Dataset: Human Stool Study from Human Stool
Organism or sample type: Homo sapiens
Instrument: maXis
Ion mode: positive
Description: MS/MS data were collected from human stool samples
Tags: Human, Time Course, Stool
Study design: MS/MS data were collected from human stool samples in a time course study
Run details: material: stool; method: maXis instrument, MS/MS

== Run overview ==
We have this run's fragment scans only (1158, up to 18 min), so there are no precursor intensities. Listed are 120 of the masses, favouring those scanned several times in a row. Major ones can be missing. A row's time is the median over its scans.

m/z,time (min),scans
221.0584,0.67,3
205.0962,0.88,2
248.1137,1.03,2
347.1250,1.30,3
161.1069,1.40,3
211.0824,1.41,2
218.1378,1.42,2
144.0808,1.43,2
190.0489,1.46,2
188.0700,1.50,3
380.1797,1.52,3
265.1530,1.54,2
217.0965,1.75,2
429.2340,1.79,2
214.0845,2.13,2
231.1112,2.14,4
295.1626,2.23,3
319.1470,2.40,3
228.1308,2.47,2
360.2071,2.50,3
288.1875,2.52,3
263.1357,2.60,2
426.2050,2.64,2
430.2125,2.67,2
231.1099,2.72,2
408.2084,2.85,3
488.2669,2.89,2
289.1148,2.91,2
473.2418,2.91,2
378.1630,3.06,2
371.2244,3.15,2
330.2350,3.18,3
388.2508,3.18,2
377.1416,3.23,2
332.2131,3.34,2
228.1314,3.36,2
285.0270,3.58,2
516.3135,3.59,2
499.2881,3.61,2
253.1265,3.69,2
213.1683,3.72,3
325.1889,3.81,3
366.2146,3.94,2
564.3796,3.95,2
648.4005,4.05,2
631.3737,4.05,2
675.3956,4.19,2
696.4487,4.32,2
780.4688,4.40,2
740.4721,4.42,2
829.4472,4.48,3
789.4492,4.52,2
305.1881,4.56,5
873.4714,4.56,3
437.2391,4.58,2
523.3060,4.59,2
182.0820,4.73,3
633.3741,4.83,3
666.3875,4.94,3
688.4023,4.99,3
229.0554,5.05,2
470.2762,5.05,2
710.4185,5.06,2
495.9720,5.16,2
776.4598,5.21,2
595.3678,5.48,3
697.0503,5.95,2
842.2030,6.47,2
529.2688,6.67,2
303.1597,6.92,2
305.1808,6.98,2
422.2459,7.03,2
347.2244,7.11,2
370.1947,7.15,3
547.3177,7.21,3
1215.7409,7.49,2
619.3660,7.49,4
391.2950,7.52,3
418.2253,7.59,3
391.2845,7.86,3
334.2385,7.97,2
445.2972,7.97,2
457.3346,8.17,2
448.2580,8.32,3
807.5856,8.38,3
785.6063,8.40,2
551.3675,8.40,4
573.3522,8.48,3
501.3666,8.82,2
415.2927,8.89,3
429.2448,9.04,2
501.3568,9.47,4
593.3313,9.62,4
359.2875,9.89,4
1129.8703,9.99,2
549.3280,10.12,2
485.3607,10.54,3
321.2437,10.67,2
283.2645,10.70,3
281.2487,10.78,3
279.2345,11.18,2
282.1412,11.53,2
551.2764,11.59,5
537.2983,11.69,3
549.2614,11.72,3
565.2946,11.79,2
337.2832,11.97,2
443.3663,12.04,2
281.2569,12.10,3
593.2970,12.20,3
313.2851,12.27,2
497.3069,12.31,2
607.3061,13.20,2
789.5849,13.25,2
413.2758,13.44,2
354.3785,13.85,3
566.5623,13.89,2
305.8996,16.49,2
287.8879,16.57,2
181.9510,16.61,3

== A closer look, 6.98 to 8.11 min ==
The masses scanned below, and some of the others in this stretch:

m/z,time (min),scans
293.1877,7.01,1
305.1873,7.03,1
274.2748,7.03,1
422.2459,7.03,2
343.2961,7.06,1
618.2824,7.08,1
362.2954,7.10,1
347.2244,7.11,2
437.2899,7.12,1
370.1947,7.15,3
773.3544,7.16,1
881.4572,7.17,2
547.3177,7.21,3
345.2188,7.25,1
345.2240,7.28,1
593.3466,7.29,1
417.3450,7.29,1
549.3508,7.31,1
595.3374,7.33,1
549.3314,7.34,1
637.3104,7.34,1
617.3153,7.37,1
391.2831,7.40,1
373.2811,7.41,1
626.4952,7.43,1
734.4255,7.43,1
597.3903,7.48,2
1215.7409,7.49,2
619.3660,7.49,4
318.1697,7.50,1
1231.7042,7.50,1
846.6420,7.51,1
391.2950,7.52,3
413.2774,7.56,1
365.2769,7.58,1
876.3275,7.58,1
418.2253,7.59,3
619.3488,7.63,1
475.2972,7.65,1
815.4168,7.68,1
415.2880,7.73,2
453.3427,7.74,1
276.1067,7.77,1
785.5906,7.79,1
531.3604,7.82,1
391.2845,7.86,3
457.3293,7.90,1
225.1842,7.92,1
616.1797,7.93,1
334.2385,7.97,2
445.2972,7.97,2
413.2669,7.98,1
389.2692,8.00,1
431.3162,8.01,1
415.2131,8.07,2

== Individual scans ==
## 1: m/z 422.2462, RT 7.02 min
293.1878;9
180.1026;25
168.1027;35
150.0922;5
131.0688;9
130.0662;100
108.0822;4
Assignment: Ion C25H32N3O3+, likely [M+H]+ of C25H31N3O3; structure open. (p = 0.90).
Peak assignments:
  180.1026 C10H14NO2+
  168.1027 C9H14NO2+
  150.0922 C9H12NO+
  130.0662 C9H8N+
  108.0822 C7H10N+

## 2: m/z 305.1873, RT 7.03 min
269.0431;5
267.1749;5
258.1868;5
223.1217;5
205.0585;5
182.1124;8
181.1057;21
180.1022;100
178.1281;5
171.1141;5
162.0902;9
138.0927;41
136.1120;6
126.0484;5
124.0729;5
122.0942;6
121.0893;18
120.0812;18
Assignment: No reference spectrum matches. Tentative formulas, best first: C17H25N2O3+, score 0.15.

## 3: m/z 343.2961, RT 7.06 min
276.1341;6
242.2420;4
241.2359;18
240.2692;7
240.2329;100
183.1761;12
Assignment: The ion is C19H39N2O3+. This scan alone may not settle the call. (p = 0.94).
Peak assignments:
  240.2692 C16H34N+
  240.2329 C15H30NO+
  183.1761 C12H23O+

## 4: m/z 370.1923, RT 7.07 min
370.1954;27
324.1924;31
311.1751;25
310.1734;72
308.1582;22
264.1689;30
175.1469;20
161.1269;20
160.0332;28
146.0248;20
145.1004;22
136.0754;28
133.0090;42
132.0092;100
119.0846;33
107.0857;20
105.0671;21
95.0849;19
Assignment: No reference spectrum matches. No formula scored well. Losses from the precursor: C2H4O2 to 310.1734.

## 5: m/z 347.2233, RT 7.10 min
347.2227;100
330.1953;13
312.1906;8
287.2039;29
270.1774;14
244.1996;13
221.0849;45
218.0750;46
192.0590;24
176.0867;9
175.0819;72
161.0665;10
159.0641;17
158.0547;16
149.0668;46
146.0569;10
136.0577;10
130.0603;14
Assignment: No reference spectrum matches. No formula scored well. Losses from the precursor: NH3 to 330.1953, C2H4O2 to 287.2039.

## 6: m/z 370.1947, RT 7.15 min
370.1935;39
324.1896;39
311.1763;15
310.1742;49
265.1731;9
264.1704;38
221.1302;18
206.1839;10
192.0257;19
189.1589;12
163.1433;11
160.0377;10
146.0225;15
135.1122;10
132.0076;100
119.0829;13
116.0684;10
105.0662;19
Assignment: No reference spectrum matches. Tentative formulas, best first: C17H28N3O6+, score 0.24. Losses from the precursor: CH2O2 to 324.1896, C2H4O2 to 310.1742.

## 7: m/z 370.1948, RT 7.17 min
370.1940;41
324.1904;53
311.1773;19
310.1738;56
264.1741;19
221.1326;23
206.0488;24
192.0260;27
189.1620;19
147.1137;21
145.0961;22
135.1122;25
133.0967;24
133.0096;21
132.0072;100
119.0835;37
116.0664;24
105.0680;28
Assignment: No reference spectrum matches. No formula scored well. Losses from the precursor: CH2O2 to 324.1904, C2H4O2 to 310.1738.

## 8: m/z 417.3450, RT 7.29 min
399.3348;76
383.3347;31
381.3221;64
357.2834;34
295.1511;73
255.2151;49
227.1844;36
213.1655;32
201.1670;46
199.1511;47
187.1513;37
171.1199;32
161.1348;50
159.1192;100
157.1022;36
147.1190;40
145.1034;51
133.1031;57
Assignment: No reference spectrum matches. No formula scored well. Losses from the precursor: H2O to 399.3348, 2 H2O to 381.3221.

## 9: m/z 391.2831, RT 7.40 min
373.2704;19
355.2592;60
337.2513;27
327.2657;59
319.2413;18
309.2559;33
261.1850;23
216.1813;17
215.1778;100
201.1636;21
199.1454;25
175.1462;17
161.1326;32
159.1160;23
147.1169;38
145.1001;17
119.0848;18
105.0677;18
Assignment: The ion is C24H39O4+. This scan alone may not settle the call. (p = 0.97).
Candidates for C24H38O4 [M+H]+, with the chance of each:
  12-Ketolithocholic acid, CC(CCC(=O)O)C1CCC2C3CCC4CC(O)CCC4(C)C3CC(=O)C12C, p=7%
  12alpha-hydroxy-3-oxo-5beta-cholan-24-oate, CC(CCC(=O)O)C1CCC2C3CCC4CC(=O)CCC4(C)C3CC(O)C12C, p=5%
  3a,7k-chenodeoxy-cholic-acid, CC(CCC(=O)O)C1CCC2C3C(=O)CC4CC(O)CCC4(C)C3CCC12C, p=4%
  3alpha,12beta-Dihydroxy-5beta-chol-9(11)-en-24-oic Acid, CC(CCC(=O)O)C1CCC2C3CCC4CC(O)CCC4(C)C3=CC(O)C12C, p=3%
  other, p=81%
Peak assignments:
  373.2704 C24H37O3+
  355.2592 C24H35O2+
  337.2513 C24H33O+
  327.2657 C23H35O+
  319.2413 C24H31+
  309.2559 C23H33+
  261.1850 C17H25O2+
  215.1778 C16H23+
  201.1636 C15H21+
  175.1462 C13H19+
  161.1326 C12H17+
  159.1160 C12H15+
  147.1169 C11H15+
  145.1001 C11H13+
  119.0848 C9H11+

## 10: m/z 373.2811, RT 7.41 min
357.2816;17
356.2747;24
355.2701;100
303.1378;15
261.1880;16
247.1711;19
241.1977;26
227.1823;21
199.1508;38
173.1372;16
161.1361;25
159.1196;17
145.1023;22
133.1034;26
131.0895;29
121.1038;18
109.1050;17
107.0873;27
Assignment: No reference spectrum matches. No formula scored well. Losses from the precursor: H2O to 355.2701. Small ions: 107.0873 C8H11+.

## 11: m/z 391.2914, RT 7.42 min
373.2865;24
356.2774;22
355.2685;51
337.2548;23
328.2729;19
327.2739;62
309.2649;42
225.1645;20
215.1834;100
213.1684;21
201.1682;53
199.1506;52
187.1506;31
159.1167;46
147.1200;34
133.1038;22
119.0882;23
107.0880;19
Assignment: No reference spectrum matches. No formula scored well. Losses from the precursor: 2 H2O to 355.2685, CH2O2 + H2O to 327.2739.

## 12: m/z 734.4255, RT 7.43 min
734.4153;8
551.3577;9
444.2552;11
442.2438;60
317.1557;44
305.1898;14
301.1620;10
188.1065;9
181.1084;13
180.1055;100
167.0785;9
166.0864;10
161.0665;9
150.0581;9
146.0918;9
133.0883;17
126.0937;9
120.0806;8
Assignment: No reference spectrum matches. Tentative formulas, best first: C36H65NO12P+, score 0.17.

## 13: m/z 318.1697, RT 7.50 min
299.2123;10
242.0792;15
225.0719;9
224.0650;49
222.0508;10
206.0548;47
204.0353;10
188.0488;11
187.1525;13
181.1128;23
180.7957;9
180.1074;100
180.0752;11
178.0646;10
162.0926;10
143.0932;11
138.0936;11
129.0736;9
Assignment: Best ion formula, uncertain: C18H24NO4+. Much of the strong signal is not assigned to this ion.

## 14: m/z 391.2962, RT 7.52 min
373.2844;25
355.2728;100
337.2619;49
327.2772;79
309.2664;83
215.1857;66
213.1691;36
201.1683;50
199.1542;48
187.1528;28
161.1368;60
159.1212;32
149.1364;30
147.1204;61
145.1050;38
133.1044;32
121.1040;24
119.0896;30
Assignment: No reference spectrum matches. No formula scored well. Losses from the precursor: H2O to 373.2844, 2 H2O to 355.2728, 3 H2O to 337.2619.

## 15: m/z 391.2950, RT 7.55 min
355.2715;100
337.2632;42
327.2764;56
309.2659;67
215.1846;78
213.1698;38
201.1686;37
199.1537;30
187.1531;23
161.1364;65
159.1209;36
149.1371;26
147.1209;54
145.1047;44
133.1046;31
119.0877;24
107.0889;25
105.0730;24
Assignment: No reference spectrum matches. No formula scored well. Losses from the precursor: 2 H2O to 355.2715, 3 H2O to 337.2632, CH2O2 + H2O to 327.2764.

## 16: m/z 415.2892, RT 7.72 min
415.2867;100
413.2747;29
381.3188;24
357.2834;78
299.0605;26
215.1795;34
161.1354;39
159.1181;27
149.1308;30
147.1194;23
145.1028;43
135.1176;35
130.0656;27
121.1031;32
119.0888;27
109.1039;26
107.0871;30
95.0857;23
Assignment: Best ion formula, uncertain: C26H39O4+. This scan alone may not settle the call. Much of the strong signal is not assigned to this ion.

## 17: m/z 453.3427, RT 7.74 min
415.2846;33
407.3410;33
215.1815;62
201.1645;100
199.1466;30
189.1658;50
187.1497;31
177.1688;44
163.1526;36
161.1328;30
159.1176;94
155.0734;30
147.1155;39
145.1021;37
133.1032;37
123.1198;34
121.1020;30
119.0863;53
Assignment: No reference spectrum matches. No formula scored well. Losses from the precursor: CH2O2 to 407.3410. Small ions: 121.1020 C9H13+.

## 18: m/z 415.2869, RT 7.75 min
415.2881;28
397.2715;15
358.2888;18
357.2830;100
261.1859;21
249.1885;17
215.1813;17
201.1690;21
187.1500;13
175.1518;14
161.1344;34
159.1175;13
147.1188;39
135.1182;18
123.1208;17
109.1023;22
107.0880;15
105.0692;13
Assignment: Ion C24H40NaO4+, likely [M+Na]+ of C24H40O4; structure open. (p = 0.86). Class: Steroids and steroid derivatives. This scan alone may not settle the call.
Candidates for C24H40O4 [M+Na]+, with the chance of each:
  CC(CCC(=O)O)C1CCC2C3CCC4CC(O)CCC4(C)C3C(O)CC12C, p=7%
  Deoxycholic acid, CC(CCC(=O)O)C1CCC2C3CCC4CC(O)CCC4(C)C3CC(O)C12C, p=6%
  ChenoDeoxyCholic acid, CC(CCC(=O)O)C1CCC2C3C(O)CC4CC(O)CCC4(C)C3CCC12C, p=4%
  Avideoxycholic acid, CC(CCC(=O)O)C1C(O)CC2C3CCC4CC(O)CCC4(C)C3CCC21C, p=4%
  1beta,3alpha-Dihydroxy-5beta-cholan-24-oic Acid, CC(CCC(=O)O)C1CCC2C3CCC4CC(O)CC(O)C4(C)C3CCC12C, p=4%
  other, p=75%
Peak assignments:
  397.2715 C24H38NaO3+
  357.2830 C24H37O2+
  261.1859 C17H25O2+
  215.1813 C16H23+
  187.1500 C14H19+
  161.1344 C12H17+
  159.1175 C12H15+
  135.1182 C10H15+
  109.1023 C8H13+

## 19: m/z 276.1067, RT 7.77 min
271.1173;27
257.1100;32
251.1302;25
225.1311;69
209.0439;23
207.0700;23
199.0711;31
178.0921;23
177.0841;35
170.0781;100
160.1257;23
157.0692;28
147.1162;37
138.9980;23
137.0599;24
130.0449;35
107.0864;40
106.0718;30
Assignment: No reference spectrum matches. No formula scored well. Small ions: 107.0864 C8H11+.

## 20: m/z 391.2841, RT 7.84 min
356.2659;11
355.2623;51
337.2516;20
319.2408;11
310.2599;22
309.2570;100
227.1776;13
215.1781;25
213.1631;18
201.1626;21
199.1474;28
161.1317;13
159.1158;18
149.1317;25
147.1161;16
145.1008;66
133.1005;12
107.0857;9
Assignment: [M+H]+, C24H38O4, CC(CCC(=O)O)C1CCC2C3CCC4CC(O)CCC4(C)C3CC(=O)C12C, 12-Ketolithocholic acid [level 2].
Peak assignments:
  355.2623 C24H35O2+
  337.2516 C24H33O+
  319.2408 C24H31+
  309.2570 C23H33+
  227.1776 C17H23+
  215.1781 C16H23+
  213.1631 C16H21+
  201.1626 C15H21+
  199.1474 C15H19+
  161.1317 C12H17+
  159.1158 C12H15+
  149.1317 C11H17+
  147.1161 C11H15+
  145.1008 C11H13+
  133.1005 C10H13+
  107.0857 C8H11+

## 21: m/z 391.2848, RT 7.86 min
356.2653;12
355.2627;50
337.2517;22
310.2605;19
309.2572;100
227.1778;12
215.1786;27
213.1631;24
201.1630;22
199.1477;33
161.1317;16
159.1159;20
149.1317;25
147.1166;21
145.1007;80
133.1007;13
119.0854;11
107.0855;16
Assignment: Neutral formula C24H38O4 ([M+H]+); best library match 12-Ketolithocholic acid, SMILES C1CC(C(C)CCC(=O)O)C2(C)C(=O)CC3C(CCC4CC(O)CCC43C)C12.
Peak assignments:
  355.2627 C24H35O2+
  337.2517 C24H33O+
  309.2572 C23H33+
  227.1778 C17H23+
  215.1786 C16H23+
  213.1631 C16H21+
  201.1630 C15H21+
  199.1477 C15H19+
  161.1317 C12H17+
  159.1159 C12H15+
  149.1317 C11H17+
  147.1166 C11H15+
  145.1007 C11H13+
  133.1007 C10H13+
  119.0854 C9H11+
  107.0855 C8H11+

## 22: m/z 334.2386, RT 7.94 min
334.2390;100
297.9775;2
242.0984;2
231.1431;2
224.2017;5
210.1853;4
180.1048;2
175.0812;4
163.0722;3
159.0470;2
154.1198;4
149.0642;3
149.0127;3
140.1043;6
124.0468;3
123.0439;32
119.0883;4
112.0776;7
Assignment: Best ion formula, uncertain: C20H32NO3+. (p = 0.52).
Peak assignments:
  334.2390 C20H32NO3+ (precursor)
  224.2017 C14H26NO+
  210.1853 C13H24NO+
  123.0439 C7H7O2+
  112.0776 C6H10NO+

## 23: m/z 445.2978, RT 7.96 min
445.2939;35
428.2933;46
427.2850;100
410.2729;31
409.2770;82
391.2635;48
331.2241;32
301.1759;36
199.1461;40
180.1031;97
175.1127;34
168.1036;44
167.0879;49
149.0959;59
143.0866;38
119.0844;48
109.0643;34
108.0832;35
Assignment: The ion is C27H41O5+. This scan alone may not settle the call. (p = 0.94).
Candidates for C27H40O5 [M+H]+, with the chance of each:
  CC1CCC2(OC1)OC1CC3C4=C(CC(=O)C3(C)C1C2C)C1(C)CC(O)C(O)CC1CC4, p=16%
  other, p=84%
Peak assignments:
  445.2939 C27H41O5+ (precursor)
  427.2850 C27H39O4+
  409.2770 C27H37O3+
  391.2635 C27H35O2+
  331.2241 C21H31O3+
  199.1461 C15H19+
  175.1127 C12H15O+
  149.0959 C10H13O+
  143.0866 C11H11+
  119.0844 C9H11+
  109.0643 C7H9O+

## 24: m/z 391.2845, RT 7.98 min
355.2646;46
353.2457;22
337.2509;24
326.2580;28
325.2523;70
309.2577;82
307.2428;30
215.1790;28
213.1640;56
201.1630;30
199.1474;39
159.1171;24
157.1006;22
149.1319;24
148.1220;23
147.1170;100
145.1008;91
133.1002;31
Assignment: C24H38O4, [M+H]+: 12-Ketolithocholic acid or an isomer (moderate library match). CC12C(=O)CC3C(CCC4CC(O)CCC43C)C1CCC2C(C)CCC(=O)O.
Peak assignments:
  355.2646 C24H35O2+
  337.2509 C24H33O+
  309.2577 C23H33+
  215.1790 C16H23+
  213.1640 C16H21+
  201.1630 C15H21+
  199.1474 C15H19+
  159.1171 C12H15+
  157.1006 C12H13+
  149.1319 C11H17+
  147.1170 C11H15+
  145.1008 C11H13+
  133.1002 C10H13+

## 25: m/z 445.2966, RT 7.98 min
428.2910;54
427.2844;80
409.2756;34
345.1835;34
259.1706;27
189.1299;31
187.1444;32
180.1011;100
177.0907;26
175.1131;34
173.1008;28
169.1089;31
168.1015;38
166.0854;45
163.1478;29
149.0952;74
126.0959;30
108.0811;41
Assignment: Ion C27H41O5+, likely [M+H]+ of C27H40O5; structure open. This scan alone may not settle the call. (p = 0.76).
Candidates for C27H40O5 [M+H]+, with the chance of each:
  CC1CCC2(OC1)OC1CC3C4=C(CC(=O)C3(C)C1C2C)C1(C)CC(O)C(O)CC1CC4, p=25%
  other, p=75%
Peak assignments:
  427.2844 C27H39O4+
  409.2756 C27H37O3+
  259.1706 C17H23O2+
  177.0907 C11H13O2+
  175.1131 C12H15O+
  163.1478 C12H19+
  149.0952 C10H13O+

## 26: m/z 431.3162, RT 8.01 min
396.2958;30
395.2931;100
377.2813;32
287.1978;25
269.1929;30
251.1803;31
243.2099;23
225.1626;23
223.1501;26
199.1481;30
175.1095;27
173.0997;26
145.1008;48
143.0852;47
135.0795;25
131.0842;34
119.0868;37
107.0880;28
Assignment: Best ion formula, uncertain: C27H43O4+. (p = 0.85).
Peak assignments:
  395.2931 C27H39O2+
  377.2813 C27H37O+
  287.1978 C19H27O2+
  269.1929 C19H25O+
  243.2099 C18H27+
  225.1626 C17H21+
  223.1501 C17H19+
  199.1481 C15H19+
  145.1008 C11H13+
  143.0852 C11H11+
  135.0795 C9H11O+
  131.0842 C10H11+
  119.0868 C9H11+

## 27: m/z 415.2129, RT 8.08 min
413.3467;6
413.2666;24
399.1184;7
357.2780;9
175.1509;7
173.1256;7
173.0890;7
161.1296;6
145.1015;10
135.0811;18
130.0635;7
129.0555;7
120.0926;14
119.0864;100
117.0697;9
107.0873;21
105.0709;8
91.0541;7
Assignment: Best ion formula, uncertain: C24H31O6+. (p = 0.80).
Candidates, with the chance of each:
  Dimethyldibenzylidene sorbitol, Cc1ccc(C2OC3COC(c4ccc(C)c(C)c4)OC3C(C(O)CO)O2)cc1C as [M+H]+, p=10%
  COCC(Cc1ccc(OC)c(OC)c1)C(COC)Cc1cc(OC)c2c(c1)OCO2 as [M+H-H2O]+, p=10%
  other, p=80%
Peak assignments:
  145.1015 C11H13+
  135.0811 C9H11O+
  129.0555 C6H9O3+
  119.0864 C9H11+
  117.0697 C9H9+
  107.0873 C8H11+
  105.0709 C8H9+
  91.0541 C7H7+

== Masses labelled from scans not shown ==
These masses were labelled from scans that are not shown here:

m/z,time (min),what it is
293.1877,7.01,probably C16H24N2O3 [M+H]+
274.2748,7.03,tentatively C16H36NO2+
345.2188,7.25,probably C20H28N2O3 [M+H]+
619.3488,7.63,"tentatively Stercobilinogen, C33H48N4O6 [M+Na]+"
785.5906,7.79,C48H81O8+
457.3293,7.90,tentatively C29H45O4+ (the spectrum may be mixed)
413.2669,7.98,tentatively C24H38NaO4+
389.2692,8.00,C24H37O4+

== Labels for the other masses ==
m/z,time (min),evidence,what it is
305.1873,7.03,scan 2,no label
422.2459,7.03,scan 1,probably C25H31N3O3 [M+H]+
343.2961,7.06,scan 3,probably C19H39N2O3+
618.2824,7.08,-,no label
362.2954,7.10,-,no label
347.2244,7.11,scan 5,no label
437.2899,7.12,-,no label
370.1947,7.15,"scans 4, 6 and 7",no label
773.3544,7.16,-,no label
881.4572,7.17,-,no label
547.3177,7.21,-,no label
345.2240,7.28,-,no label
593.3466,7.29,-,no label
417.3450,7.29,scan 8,no label
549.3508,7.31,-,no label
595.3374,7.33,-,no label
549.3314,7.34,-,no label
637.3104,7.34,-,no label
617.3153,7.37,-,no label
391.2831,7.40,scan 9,probably C24H39O4+
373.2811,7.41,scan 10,no label
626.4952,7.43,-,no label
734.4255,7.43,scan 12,no label
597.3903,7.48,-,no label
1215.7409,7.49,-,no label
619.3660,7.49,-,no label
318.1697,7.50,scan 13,tentatively C18H24NO4+ (the spectrum may be mixed)
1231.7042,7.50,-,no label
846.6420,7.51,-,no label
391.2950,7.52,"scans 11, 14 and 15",no label
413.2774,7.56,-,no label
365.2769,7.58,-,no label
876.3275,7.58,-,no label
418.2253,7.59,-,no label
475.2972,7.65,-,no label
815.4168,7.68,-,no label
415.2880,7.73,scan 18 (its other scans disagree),probably C24H40O4 [M+Na]+
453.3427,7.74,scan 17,no label
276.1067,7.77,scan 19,no label
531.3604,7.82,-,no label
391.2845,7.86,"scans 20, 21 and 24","putatively 12-Ketolithocholic acid, C24H38O4 [M+H]+"
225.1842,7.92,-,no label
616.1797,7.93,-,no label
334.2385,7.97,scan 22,tentatively C20H32NO3+
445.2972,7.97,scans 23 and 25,probably C27H40O5 [M+H]+
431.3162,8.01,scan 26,tentatively C27H43O4+
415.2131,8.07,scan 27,tentatively C24H31O6+